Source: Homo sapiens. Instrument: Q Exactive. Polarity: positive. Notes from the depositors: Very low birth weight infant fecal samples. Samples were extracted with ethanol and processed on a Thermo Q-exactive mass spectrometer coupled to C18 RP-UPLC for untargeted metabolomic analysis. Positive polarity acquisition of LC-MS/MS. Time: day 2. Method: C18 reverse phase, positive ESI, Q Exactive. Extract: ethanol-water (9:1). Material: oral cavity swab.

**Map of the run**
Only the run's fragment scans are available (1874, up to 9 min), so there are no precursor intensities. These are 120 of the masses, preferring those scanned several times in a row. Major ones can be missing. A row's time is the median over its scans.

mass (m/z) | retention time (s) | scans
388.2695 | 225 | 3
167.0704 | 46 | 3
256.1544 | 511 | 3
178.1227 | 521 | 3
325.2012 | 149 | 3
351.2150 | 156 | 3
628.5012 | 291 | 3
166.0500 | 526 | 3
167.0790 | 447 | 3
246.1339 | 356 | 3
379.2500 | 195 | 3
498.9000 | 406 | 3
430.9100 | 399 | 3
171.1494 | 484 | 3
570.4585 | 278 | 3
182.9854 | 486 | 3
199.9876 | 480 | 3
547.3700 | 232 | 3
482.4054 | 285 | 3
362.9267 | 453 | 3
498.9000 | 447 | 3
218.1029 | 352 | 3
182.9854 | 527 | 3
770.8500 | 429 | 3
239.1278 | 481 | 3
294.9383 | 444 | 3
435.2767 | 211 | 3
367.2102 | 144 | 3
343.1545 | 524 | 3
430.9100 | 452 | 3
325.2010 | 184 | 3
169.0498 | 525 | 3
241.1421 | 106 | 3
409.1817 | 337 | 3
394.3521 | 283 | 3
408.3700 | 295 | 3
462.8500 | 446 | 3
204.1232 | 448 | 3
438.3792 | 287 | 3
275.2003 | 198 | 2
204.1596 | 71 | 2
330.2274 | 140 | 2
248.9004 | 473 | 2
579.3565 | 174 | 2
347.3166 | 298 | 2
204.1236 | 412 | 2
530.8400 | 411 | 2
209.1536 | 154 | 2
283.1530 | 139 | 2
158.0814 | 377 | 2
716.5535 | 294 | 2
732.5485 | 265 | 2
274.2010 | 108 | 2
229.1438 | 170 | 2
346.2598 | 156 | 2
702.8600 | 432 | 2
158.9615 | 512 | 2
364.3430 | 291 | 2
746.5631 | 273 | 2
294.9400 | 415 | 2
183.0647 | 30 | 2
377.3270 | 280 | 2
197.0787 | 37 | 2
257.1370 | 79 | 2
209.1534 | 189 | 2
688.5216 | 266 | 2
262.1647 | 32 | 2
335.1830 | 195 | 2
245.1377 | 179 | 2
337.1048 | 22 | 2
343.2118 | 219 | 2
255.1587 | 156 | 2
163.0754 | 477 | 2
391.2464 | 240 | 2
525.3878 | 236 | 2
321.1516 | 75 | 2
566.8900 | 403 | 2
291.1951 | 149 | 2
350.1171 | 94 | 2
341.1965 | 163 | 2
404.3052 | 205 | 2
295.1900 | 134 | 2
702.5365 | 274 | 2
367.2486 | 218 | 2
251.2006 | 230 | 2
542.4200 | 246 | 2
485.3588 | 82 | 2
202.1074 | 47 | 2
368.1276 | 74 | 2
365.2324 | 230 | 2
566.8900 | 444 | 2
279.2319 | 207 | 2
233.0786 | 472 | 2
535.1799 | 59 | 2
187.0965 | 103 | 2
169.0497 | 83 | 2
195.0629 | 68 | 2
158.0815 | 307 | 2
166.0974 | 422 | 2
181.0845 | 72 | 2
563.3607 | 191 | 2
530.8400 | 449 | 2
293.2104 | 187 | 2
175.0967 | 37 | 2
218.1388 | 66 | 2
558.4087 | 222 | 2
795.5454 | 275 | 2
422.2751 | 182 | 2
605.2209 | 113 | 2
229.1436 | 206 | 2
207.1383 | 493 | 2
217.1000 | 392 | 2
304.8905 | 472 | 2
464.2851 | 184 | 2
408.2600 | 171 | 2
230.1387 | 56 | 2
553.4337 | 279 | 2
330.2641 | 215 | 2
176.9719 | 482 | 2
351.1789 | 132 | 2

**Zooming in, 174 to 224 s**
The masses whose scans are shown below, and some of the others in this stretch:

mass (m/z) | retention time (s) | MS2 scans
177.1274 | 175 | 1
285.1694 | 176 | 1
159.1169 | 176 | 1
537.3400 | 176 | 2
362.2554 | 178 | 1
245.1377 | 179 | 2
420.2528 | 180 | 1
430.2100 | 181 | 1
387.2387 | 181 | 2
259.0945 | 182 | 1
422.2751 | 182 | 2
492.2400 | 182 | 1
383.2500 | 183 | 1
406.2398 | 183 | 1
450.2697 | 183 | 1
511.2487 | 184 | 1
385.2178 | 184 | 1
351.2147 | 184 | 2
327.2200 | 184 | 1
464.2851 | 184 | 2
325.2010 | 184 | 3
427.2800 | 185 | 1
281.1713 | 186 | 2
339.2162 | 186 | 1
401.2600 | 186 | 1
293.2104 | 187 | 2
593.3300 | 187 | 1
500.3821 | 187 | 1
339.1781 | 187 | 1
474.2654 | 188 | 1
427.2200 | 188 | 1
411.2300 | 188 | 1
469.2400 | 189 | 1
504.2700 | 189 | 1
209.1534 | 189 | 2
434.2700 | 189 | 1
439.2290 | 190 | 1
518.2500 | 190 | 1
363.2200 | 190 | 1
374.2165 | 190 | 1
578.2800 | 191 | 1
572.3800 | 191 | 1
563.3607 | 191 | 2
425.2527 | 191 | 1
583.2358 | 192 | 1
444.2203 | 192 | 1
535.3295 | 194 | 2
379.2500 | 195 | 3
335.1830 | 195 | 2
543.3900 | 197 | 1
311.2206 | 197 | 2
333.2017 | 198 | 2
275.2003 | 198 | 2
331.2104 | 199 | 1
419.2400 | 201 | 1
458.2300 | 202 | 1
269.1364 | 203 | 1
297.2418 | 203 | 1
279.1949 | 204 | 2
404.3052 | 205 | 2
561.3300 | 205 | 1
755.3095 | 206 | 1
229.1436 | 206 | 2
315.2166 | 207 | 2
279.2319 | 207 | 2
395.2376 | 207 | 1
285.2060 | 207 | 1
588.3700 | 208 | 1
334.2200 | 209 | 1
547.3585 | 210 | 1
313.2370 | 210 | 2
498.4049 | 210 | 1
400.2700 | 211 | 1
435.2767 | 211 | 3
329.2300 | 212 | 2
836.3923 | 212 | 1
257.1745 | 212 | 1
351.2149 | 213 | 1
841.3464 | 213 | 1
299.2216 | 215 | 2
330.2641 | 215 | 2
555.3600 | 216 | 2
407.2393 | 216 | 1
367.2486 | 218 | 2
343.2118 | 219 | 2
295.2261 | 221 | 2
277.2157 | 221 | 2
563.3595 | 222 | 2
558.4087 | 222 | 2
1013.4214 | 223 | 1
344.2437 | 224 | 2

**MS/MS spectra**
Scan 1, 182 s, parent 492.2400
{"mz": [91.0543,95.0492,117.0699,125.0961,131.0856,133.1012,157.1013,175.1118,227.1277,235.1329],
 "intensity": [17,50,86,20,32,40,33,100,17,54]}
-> Small ions: 157.1013 C12H13+, 133.1012 C10H13+, 131.0856 C10H11+, 117.0699 C9H9+, 91.0543 C7H7+. Ranked ion formulas (unconfirmed): C26H38NO6S+ 0.13; C29H34NO6+ 0.10.

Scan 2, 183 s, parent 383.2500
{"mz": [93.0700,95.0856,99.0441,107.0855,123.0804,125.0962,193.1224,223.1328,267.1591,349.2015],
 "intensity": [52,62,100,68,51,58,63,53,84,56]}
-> Small ions: 107.0855 C8H11+, 95.0856 C7H11+, 93.0700 C7H9+.

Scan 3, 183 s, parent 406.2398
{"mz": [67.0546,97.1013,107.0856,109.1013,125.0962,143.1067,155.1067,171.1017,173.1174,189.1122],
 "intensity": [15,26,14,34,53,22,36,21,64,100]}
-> Small ions: 109.1013 C8H13+, 107.0856 C8H11+, 97.1013 C7H13+, 67.0546 C5H7+.

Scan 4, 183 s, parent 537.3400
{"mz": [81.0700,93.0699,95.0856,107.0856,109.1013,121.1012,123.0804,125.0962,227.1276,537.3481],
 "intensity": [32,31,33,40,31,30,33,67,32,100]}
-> Small ions: 121.1012 C9H13+, 109.1013 C8H13+, 107.0856 C8H11+, 95.0856 C7H11+, 93.0699 C7H9+, 81.0700 C6H9+. Ranked ion formulas (unconfirmed): C30H49O8+ 0.25. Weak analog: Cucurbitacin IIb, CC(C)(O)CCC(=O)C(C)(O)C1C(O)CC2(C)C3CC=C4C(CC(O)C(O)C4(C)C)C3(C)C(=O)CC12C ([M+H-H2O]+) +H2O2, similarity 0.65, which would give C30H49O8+.

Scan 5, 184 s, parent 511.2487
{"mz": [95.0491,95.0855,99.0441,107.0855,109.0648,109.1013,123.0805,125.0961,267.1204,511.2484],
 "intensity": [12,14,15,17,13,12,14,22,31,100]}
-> Tentative composition C24H40NaO10+. (p = 0.78).
Peak formulas, by exact mass:
- 95.0491 C6H7O+
- 95.0855 C7H11+
- 99.0441 C5H7O2+
- 107.0855 C8H11+
- 109.0648 C7H9O+
- 109.1013 C8H13+
- 125.0961 C8H13O+
- 267.1204 C12H20NaO5+
- 511.2484 C24H40NaO10+ precursor

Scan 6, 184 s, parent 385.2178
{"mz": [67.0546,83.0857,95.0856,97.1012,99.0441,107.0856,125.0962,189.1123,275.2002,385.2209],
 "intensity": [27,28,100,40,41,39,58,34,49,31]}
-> Small ions: 107.0856 C8H11+, 97.1012 C7H13+, 95.0856 C7H11+, 83.0857 C6H11+, 67.0546 C5H7+.

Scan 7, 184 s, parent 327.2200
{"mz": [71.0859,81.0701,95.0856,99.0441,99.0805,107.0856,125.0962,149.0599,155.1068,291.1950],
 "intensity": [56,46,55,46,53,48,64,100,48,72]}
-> Small ions: 107.0856 C8H11+, 95.0856 C7H11+, 81.0701 C6H9+, 71.0859 C5H11+.

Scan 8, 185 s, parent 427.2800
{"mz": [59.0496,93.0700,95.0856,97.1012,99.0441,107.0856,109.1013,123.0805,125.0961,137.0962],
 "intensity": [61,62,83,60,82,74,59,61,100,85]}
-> Tentative composition C22H39N2O6+. This scan alone may not settle the call. (p = 0.90).
Peak formulas, by exact mass:
- 59.0496 C3H7O+
- 93.0700 C7H9+
- 95.0856 C7H11+
- 97.1012 C7H13+
- 99.0441 C5H7O2+
- 107.0856 C8H11+
- 109.1013 C8H13+
- 125.0961 C8H13O+
- 137.0962 C9H13O+

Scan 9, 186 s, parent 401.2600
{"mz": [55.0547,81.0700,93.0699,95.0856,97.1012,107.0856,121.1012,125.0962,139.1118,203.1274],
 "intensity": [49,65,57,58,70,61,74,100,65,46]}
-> Small ions: 121.1012 C9H13+, 107.0856 C8H11+, 97.1012 C7H13+, 95.0856 C7H11+, 93.0699 C7H9+, 81.0700 C6H9+, 55.0547 C4H7+.

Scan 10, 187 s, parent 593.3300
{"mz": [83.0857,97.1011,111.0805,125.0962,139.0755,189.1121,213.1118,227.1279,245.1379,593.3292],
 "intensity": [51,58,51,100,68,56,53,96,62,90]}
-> Tentative composition C30H50NaO10+. Another ion of the same compound would help confirm this. (p = 0.70).
Peak formulas, by exact mass:
- 83.0857 C6H11+
- 97.1011 C7H13+
- 111.0805 C7H11O+
- 125.0962 C8H13O+
- 139.0755 C8H11O2+
- 189.1121 C9H17O4+
- 213.1118 C11H17O4+
- 227.1279 C12H19O4+
- 245.1379 C12H21O5+
- 593.3292 C30H50NaO10+ precursor

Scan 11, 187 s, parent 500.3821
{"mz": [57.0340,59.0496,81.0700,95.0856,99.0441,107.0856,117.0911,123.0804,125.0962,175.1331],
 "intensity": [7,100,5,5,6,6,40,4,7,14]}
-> [M+NH4]+ of C24H50O9; best candidate, uncertain: PPG (8), CC(O)COC(C)COC(C)COC(C)COC(C)COC(C)COC(C)COC(C)CO. (p = 0.59).
Possible structures for C24H50O9 [M+NH4]+ (probability):
- PPG (8), CC(O)COC(C)COC(C)COC(C)COC(C)COC(C)COC(C)COC(C)CO: 0.59
- CC(O)COC(C)COC(C)COC(C)COCC(C)OCC(C)OCC(C)OCC(C)O: 0.08
- other: 0.33
Peak formulas, by exact mass:
- 57.0340 C3H5O+
- 59.0496 C3H7O+
- 81.0700 C6H9+
- 95.0856 C7H11+
- 99.0441 C5H7O2+
- 107.0856 C8H11+
- 117.0911 C6H13O2+
- 125.0962 C8H13O+
- 175.1331 C9H19O3+

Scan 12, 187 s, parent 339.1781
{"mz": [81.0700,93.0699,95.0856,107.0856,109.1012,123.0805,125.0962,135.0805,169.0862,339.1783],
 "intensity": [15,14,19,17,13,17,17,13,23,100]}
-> Likely formula C16H28O6 ([M+Na]+, ion C16H28NaO6+). Another ion of the same compound would help confirm this. (p = 0.83).
Peak formulas, by exact mass:
- 81.0700 C6H9+
- 93.0699 C7H9+
- 95.0856 C7H11+
- 107.0856 C8H11+
- 109.1012 C8H13+
- 125.0962 C8H13O+
- 135.0805 C9H11O+
- 169.0862 C9H13O3+ (loss of C7H15NaO3)
- 339.1783 C16H28NaO6+ precursor

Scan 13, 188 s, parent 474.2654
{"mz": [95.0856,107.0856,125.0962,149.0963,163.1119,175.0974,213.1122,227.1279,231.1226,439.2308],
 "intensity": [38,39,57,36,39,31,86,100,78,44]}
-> Small ions: 107.0856 C8H11+, 95.0856 C7H11+.

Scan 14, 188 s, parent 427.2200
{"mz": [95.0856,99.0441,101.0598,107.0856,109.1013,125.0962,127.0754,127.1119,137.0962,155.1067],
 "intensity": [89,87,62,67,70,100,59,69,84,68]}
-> Small ions: 109.1013 C8H13+, 107.0856 C8H11+, 95.0856 C7H11+.

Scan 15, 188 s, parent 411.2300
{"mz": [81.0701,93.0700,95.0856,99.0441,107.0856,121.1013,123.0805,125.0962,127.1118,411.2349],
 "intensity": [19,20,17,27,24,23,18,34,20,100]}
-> Small ions: 121.1013 C9H13+, 107.0856 C8H11+, 95.0856 C7H11+, 93.0700 C7H9+, 81.0701 C6H9+. Ranked ion formulas (unconfirmed): C22H36O5P+ 0.14.

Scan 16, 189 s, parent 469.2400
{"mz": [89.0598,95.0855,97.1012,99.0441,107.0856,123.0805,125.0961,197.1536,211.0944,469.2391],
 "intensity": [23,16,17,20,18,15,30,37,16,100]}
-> Tentative composition C22H38NaO9+. (p = 0.65).
Peak formulas, by exact mass:
- 89.0598 C4H9O2+
- 95.0855 C7H11+
- 97.1012 C7H13+
- 99.0441 C5H7O2+
- 107.0856 C8H11+
- 125.0961 C8H13O+
- 197.1536 C12H21O2+
- 211.0944 C9H16NaO4+
- 469.2391 C22H38NaO9+ precursor

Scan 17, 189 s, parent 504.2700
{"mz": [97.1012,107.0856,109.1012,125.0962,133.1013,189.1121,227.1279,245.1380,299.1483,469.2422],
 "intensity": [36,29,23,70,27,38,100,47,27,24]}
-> Small ions: 133.1013 C10H13+, 109.1012 C8H13+, 107.0856 C8H11+, 97.1012 C7H13+. Ranked ion formulas (unconfirmed): C26H38N3O7+ 0.08.

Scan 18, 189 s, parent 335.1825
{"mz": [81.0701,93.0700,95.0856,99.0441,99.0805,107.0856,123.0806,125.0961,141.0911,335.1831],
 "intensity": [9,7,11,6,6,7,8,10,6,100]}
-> Likely formula C17H28O5 ([M+Na]+, ion C17H28NaO5+). This scan alone may not settle the call. (p = 0.74).
Peak formulas, by exact mass:
- 81.0701 C6H9+
- 93.0700 C7H9+
- 95.0856 C7H11+
- 99.0441 C5H7O2+
- 99.0805 C6H11O+
- 107.0856 C8H11+
- 125.0961 C8H13O+
- 141.0911 C8H13O2+ (loss of C9H15NaO3)
- 335.1831 C17H28NaO5+ precursor

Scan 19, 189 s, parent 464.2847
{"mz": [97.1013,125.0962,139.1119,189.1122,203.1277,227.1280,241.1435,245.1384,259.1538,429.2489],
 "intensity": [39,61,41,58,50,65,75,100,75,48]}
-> Tentative composition C22H42NO9+.
Peak formulas, by exact mass:
- 97.1013 C7H13+
- 125.0962 C8H13O+
- 139.1119 C9H15O+
- 189.1122 C9H17O4+
- 203.1277 C10H19O4+
- 227.1280 C12H19O4+
- 241.1435 C13H21O4+
- 245.1384 C12H21O5+
- 259.1538 C13H23O5+
- 429.2489 C22H37O8+ (loss of H2O + NH3)

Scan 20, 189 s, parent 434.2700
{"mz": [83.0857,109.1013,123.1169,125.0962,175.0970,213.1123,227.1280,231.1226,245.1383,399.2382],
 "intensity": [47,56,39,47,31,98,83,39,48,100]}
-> Small ions: 123.1169 C9H15+, 109.1013 C8H13+, 83.0857 C6H11+.

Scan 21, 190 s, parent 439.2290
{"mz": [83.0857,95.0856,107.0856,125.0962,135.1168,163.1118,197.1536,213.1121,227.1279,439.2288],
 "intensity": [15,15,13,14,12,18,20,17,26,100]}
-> Likely formula C21H36O8 ([M+Na]+, ion C21H36NaO8+). This scan alone may not settle the call. (p = 0.78).
Peak formulas, by exact mass:
- 83.0857 C6H11+
- 95.0856 C7H11+
- 107.0856 C8H11+
- 125.0962 C8H13O+
- 135.1168 C10H15+
- 163.1118 C11H15O+
- 197.1536 C12H21O2+
- 213.1121 C11H17O4+
- 227.1279 C12H19O4+
- 439.2288 C21H36NaO8+ precursor

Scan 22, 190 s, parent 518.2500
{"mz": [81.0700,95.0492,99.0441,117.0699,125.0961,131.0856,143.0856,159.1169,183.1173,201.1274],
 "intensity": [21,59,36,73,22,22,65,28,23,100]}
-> Small ions: 159.1169 C12H15+, 143.0856 C11H11+, 131.0856 C10H11+, 117.0699 C9H9+, 81.0700 C6H9+. Ranked ion formulas (unconfirmed): C24H41NO9P+ 0.23.

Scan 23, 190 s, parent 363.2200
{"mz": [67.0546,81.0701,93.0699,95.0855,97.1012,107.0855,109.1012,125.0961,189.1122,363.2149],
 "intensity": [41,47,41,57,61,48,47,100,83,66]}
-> Small ions: 109.1012 C8H13+, 107.0855 C8H11+, 97.1012 C7H13+, 95.0855 C7H11+, 93.0699 C7H9+, 81.0701 C6H9+, 67.0546 C5H7+. Ranked ion formulas (unconfirmed): C18H35O5S+ 0.21.

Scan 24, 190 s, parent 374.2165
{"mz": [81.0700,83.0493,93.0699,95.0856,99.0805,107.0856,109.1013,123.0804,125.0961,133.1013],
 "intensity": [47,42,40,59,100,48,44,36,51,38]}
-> Likely formula C18H28O7 ([M+NH4]+, ion C18H32NO7+). (p = 0.77).
Peak formulas, by exact mass:
- 81.0700 C6H9+
- 83.0493 C5H7O+
- 93.0699 C7H9+
- 95.0856 C7H11+
- 99.0805 C6H11O+
- 107.0856 C8H11+
- 109.1013 C8H13+
- 125.0961 C8H13O+
- 133.1013 C10H13+

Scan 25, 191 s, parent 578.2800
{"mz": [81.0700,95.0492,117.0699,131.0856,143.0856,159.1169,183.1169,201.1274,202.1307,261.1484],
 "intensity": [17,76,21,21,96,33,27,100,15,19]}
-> Likely formula C26H40O13 ([M+NH4]+, ion C26H44NO13+). (p = 0.88).
Peak formulas, by exact mass:
- 81.0700 C6H9+
- 95.0492 C6H7O+
- 117.0699 C9H9+
- 131.0856 C10H11+
- 143.0856 C11H11+
- 159.1169 C12H15+
- 183.1169 C14H15+
- 201.1274 C14H17O+
- 261.1484 C16H21O3+

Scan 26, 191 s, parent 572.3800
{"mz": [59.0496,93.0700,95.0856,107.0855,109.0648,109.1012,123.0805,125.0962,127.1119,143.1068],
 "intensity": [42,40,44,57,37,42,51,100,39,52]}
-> Small ions: 109.1012 C8H13+, 107.0855 C8H11+, 95.0856 C7H11+, 93.0700 C7H9+, 59.0496 C3H7O+. Ranked ion formulas (unconfirmed): C30H54NO9+ 0.40.

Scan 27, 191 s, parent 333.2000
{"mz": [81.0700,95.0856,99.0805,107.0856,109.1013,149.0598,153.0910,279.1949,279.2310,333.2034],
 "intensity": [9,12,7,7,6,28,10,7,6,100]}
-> Small ions: 109.1013 C8H13+, 107.0856 C8H11+, 95.0856 C7H11+, 81.0700 C6H9+. Ranked ion formulas (unconfirmed): C15H29N2O6+ 0.09.

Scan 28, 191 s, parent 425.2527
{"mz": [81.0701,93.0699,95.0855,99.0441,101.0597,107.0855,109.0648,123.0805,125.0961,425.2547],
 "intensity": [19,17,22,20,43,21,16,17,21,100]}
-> Ranked ion formulas (unconfirmed): C23H37O7+ 0.51. If C23H37O7+: fragments: 125.0961 C8H13O+, 109.0648 C7H9O+, 107.0855 C8H11+, 101.0597 C5H9O2+, 99.0441 C5H7O2+, 95.0855 C7H11+, 93.0699 C7H9+, 81.0701 C6H9+.

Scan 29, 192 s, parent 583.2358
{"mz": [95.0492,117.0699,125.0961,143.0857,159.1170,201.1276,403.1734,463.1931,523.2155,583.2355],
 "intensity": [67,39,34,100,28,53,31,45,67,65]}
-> Appears at about the same time as scan 25, and the two masses fit one molecule, C26H40O13, as [M+NH4]+ there and [M+Na]+ here. The ion is then C26H40NaO13+.
Peak formulas, by exact mass:
- 95.0492 C6H7O+
- 117.0699 C9H9+
- 125.0961 C8H13O+
- 143.0857 C11H11+
- 159.1170 C12H15+
- 201.1276 C14H17O+
- 403.1734 C20H28NaO7+ (loss of C6H12O6)
- 463.1931 C22H32NaO9+ (loss of C4H8O4)
- 523.2155 C24H36NaO11+ (loss of C2H4O2)
- 583.2355 C26H40NaO13+ precursor

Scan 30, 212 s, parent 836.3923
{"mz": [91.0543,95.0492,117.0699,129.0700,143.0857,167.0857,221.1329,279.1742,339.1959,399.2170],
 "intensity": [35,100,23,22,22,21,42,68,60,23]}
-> Small ions: 143.0857 C11H11+, 129.0700 C10H9+, 117.0699 C9H9+, 91.0543 C7H7+.

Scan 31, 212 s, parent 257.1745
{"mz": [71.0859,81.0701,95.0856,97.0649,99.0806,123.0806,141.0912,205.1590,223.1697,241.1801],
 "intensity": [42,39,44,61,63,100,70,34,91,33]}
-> Tentative composition C14H25O4+. (p = 0.81).
Peak formulas, by exact mass:
- 71.0859 C5H11+ (loss of C9H14O4)
- 81.0701 C6H9+ (loss of C8H16O4)
- 95.0856 C7H11+ (loss of C7H14O4)
- 97.0649 C6H9O+ (loss of C8H16O3)
- 99.0806 C6H11O+ (loss of C8H14O3)
- 141.0912 C8H13O2+ (loss of C6H12O2)

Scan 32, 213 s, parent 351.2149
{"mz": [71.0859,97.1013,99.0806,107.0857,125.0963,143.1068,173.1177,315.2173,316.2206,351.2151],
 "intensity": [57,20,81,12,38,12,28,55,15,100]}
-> Likely formula C18H32O5 ([M+Na]+, ion C18H32NaO5+). This scan alone may not settle the call. (p = 0.75).
Peak formulas, by exact mass:
- 71.0859 C5H11+
- 97.1013 C7H13+
- 99.0806 C6H11O+
- 107.0857 C8H11+
- 125.0963 C8H13O+
- 143.1068 C8H15O2+
- 173.1177 C9H17O3+ (loss of C9H15NaO2)
- 315.2173 C17H31O5+ (loss of CHNa)
- 351.2151 C18H32NaO5+ precursor

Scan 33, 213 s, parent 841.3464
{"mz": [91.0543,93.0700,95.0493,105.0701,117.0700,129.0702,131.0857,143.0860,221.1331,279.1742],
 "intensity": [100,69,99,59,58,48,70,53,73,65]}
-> Small ions: 143.0860 C11H11+, 131.0857 C10H11+, 129.0702 C10H9+, 117.0700 C9H9+, 105.0701 C8H9+, 93.0700 C7H9+, 91.0543 C7H7+.

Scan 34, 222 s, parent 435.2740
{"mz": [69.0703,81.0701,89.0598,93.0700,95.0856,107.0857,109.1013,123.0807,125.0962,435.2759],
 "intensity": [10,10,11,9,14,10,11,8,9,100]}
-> Tentative composition C25H39O6+. (p = 0.63).
Peak formulas, by exact mass:
- 69.0703 C5H9+
- 81.0701 C6H9+
- 93.0700 C7H9+
- 95.0856 C7H11+
- 107.0857 C8H11+
- 109.1013 C8H13+
- 125.0962 C8H13O+
- 435.2759 C25H39O6+ precursor

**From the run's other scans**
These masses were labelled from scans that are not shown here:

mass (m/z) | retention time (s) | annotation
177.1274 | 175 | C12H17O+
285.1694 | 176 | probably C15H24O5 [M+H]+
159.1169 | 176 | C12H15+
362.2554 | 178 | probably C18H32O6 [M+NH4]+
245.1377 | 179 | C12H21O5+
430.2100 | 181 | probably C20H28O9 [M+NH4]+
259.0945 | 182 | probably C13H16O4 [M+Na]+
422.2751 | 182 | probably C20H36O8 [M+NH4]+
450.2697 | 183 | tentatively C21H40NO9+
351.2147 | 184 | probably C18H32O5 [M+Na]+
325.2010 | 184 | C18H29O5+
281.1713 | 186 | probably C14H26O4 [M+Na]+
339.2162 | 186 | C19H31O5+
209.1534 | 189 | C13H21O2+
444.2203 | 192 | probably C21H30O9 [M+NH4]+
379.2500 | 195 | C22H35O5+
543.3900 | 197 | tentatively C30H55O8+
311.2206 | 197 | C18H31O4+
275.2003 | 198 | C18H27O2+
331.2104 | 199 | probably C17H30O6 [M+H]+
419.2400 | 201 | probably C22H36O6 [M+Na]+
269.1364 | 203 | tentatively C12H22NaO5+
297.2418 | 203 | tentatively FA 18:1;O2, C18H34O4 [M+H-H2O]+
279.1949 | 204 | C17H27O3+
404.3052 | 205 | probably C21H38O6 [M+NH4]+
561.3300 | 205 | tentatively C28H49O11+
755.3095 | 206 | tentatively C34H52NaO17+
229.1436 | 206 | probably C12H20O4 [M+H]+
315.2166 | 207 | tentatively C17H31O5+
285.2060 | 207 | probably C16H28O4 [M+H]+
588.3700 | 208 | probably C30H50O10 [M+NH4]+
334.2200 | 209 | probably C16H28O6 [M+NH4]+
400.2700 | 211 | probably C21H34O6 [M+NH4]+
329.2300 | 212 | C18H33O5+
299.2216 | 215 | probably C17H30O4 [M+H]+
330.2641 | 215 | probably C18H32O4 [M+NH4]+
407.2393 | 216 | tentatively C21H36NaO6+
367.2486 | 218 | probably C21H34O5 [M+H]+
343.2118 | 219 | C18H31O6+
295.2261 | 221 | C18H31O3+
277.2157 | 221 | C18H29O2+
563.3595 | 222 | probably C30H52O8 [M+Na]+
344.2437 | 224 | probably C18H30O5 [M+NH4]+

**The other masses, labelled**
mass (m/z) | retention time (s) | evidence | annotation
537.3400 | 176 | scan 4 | unknown
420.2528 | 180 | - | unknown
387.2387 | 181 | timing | probably [M+H-H2O]+ of the molecule that gives 422.2751 (C20H36O8)
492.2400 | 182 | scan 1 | unknown
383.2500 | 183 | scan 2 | unknown
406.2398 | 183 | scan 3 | unknown
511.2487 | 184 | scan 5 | tentatively C24H40NaO10+
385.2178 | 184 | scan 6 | unknown
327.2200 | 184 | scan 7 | unknown
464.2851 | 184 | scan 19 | tentatively C22H42NO9+
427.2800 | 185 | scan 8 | tentatively C22H39N2O6+
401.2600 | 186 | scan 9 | unknown
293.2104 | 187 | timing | probably [M+H-2H2O]+ of the molecule that gives 351.2147 (C18H32O5)
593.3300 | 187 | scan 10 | tentatively C30H50NaO10+
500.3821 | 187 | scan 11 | tentatively PPG (8), C24H50O9 [M+NH4]+, usually a lab contaminant
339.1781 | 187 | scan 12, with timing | probably C16H28O6 [M+Na]+, though it may just be [M+H-H2O]+ of the molecule that gives 374.2165 (C18H28O7)
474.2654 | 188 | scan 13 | unknown
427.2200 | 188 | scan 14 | unknown
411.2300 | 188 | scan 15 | unknown
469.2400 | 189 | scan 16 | tentatively C22H38NaO9+
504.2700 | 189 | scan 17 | unknown
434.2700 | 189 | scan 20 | unknown
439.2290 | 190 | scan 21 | probably C21H36O8 [M+Na]+
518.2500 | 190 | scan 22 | unknown
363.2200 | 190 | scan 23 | unknown
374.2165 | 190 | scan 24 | probably C18H28O7 [M+NH4]+
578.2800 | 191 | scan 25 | probably C26H40O13 [M+NH4]+
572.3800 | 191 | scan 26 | unknown
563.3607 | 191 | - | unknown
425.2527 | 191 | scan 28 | unknown
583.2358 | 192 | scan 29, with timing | probably [M+Na]+ of the molecule that gives 578.2800 (C26H40O13)
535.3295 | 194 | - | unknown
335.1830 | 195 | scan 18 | probably C17H28O5 [M+Na]+
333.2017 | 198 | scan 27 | unknown
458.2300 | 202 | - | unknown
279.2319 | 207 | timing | probably [M+H-2H2O]+ of the molecule that gives 297.2418 (tentatively FA 18:1;O2)
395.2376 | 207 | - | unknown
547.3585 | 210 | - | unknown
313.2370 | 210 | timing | probably [M+H]+ of the molecule that gives 330.2641 (C18H32O4)
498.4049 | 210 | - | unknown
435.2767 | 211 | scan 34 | tentatively C25H39O6+
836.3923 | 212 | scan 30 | unknown
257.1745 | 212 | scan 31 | tentatively C14H25O4+
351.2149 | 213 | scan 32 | probably C18H32O5 [M+Na]+
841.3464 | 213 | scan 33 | unknown
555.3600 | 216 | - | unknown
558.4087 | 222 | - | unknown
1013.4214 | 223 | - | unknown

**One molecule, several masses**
- At 182 s, 2 masses probably come from one molecule, C20H36O8: 422.2751 [M+NH4]+ and 387.2387 [M+H-H2O]+.
- At 184 s, 2 masses probably come from one molecule, C18H32O5: 351.2147 [M+Na]+ and 293.2104 [M+H-2H2O]+.
- At 191 s, 2 masses probably come from one molecule, C26H40O13: 578.2800 [M+NH4]+ and 583.2358 [M+Na]+.
- At 203 s, 2 masses probably come from one molecule, tentatively FA 18:1;O2 (C18H34O4): 297.2418 [M+H-H2O]+ and 279.2319 [M+H-2H2O]+.
- At 215 s, 2 masses probably come from one molecule, C18H32O4: 330.2641 [M+NH4]+ and 313.2370 [M+H]+.